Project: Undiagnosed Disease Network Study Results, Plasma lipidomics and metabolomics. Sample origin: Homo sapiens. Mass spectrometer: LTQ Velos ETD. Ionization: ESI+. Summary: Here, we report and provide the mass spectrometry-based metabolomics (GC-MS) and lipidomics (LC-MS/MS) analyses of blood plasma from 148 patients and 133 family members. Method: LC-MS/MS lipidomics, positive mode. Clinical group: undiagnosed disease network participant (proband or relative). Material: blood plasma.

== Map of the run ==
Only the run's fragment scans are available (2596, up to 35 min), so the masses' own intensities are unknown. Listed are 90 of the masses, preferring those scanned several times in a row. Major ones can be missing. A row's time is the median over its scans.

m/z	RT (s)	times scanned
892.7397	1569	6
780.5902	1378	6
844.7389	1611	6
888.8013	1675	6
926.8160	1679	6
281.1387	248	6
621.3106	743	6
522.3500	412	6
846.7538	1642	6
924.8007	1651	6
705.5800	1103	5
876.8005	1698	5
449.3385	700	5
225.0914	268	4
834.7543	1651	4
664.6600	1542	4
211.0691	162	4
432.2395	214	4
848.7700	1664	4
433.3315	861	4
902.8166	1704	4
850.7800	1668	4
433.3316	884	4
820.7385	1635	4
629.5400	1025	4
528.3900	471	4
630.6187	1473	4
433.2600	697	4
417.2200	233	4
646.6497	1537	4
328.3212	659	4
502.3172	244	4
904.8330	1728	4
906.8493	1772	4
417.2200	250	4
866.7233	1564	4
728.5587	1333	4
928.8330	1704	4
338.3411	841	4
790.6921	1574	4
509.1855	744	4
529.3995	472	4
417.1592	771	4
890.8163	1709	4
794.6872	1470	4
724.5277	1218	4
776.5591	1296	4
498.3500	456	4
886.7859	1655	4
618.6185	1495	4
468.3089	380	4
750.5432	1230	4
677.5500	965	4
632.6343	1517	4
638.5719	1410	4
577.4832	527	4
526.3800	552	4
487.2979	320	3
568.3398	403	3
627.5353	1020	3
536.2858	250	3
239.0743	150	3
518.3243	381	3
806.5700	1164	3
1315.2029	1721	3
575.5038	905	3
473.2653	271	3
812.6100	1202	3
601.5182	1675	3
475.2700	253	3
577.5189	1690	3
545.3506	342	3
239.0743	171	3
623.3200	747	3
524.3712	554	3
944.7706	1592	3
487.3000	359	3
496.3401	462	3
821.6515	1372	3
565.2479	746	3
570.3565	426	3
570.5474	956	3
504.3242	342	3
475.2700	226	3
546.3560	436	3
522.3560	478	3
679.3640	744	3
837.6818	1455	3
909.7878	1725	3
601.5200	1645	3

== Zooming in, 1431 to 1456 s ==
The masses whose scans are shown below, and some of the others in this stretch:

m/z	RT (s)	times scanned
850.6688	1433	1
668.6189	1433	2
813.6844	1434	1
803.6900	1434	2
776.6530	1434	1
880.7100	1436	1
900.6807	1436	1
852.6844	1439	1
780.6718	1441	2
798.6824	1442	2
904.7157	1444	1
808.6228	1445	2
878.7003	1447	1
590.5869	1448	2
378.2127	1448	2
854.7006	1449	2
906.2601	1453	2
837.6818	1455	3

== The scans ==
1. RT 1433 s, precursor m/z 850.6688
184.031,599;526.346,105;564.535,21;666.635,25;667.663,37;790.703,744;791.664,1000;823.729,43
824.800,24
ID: Ion formula probably C50H93NO7P+.

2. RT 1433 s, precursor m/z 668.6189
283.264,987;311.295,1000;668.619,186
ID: Ion formula probably C41H82NO5+.
Peak assignments: 283.264: C18H35O2+ | 311.295: C20H39O2+ | 668.619: C41H82NO5+ (precursor)

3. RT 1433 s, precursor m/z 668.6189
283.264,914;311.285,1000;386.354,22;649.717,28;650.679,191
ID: Ion formula probably C41H82NO5+.

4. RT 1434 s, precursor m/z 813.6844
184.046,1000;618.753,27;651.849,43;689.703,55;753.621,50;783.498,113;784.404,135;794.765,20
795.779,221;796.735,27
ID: Ion formula probably C47H94N2O6P+. A better scan would help confirm this.

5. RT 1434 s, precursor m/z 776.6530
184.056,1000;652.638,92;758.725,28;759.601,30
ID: The ion is C44H91NO7P+. A better scan would help confirm this.

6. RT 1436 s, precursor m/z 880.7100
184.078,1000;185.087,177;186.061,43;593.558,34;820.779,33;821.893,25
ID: Ion formula probably C52H97NO7P+. The selected precursor is its M+2 isotope peak.

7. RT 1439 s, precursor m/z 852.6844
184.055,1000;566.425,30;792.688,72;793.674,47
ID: Ion formula probably C50H95NO7P+. A better scan would help confirm this. Much of the strong signal is not assigned to this ion.

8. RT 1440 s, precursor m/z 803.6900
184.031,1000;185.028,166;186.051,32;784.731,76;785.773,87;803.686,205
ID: Tentatively the lipid SM 41:1;O2 (C46H93N2O6P, [M+H]+). The selected precursor is its M+2 isotope peak.

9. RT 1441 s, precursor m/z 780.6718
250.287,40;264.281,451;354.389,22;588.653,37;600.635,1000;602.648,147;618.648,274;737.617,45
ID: The ion is C47H90NO7+. A better scan would help confirm this.

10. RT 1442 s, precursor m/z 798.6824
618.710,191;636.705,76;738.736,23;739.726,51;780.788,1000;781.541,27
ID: The ion is C47H92NO8+. A better scan would help confirm this. Much of the strong signal is not assigned to this ion.

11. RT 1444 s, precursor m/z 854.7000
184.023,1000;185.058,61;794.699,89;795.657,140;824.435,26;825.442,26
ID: Ion formula probably C50H97NO7P+. A better scan would help confirm this.

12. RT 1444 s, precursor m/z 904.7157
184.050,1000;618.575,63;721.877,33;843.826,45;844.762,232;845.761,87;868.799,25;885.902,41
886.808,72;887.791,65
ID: Ion formula probably C54H99NO7P+. A better scan would help confirm this.

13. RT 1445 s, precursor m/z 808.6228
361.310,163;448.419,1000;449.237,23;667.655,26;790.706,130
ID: The ion is C47H87NO7P+. Class: Glycerophospholipids. A better scan would help confirm this.
Peak assignments: 361.310: C24H41O2+

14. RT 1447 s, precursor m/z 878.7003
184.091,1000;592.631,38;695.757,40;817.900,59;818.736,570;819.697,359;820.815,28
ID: Ion formula probably C52H97NO7P+. A better scan would help confirm this. Much of the strong signal is not assigned to this ion.

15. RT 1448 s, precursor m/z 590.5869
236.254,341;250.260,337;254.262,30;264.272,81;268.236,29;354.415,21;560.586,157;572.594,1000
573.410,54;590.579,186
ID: Ion formula probably C39H76NO2+. A better scan would help confirm this. Much of the strong signal is not assigned to this ion.

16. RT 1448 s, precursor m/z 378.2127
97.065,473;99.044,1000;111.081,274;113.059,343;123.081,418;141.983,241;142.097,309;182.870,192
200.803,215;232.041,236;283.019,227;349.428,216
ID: Ion formula probably C17H32NO8+. This spectrum alone may not be enough to confirm it.
Peak assignments: 97.065: C6H9O+ | 99.044: C5H7O2+ | 111.081: C7H11O+ | 113.059: C6H9O2+ | 123.081: C8H11O+

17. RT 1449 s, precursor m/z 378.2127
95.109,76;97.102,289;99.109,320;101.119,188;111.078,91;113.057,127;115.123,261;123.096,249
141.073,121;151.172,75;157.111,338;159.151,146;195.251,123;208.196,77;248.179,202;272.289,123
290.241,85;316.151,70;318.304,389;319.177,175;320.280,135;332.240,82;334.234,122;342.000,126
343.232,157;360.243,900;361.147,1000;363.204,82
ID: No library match. Formula: undetermined. Small ions: 115.123 C6H15N2+, 97.102 C7H13+.

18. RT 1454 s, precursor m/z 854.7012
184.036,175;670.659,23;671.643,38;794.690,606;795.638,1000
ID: Ion formula probably C50H97NO7P+. A better scan would help confirm this. Much of the strong signal is not assigned to this ion.

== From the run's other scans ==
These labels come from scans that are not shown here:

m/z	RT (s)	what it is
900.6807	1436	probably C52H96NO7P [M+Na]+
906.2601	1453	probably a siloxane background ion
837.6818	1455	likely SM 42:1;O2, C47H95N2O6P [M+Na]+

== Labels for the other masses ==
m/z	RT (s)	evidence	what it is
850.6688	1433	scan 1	tentatively C50H93NO7P+
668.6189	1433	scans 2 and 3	tentatively C41H82NO5+
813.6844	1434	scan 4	tentatively C47H94N2O6P+
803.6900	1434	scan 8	perhaps an isotope peak of C46H94N2O6P+
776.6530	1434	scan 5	probably C44H91NO7P+
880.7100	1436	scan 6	perhaps an isotope peak of C52H97NO7P+
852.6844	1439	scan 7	tentatively C50H95NO7P+ (the spectrum may be mixed)
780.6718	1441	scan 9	probably C47H90NO7+
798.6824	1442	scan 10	probably C47H92NO8+ (the spectrum may be mixed)
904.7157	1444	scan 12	tentatively C54H99NO7P+
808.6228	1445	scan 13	probably C47H87NO7P+
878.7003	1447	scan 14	tentatively C52H97NO7P+ (the spectrum may be mixed)
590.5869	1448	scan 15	tentatively C39H76NO2+ (the spectrum may be mixed)
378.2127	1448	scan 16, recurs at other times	tentatively C17H32NO8+ (perhaps background, or a peak's tail)
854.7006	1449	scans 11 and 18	tentatively C50H97NO7P+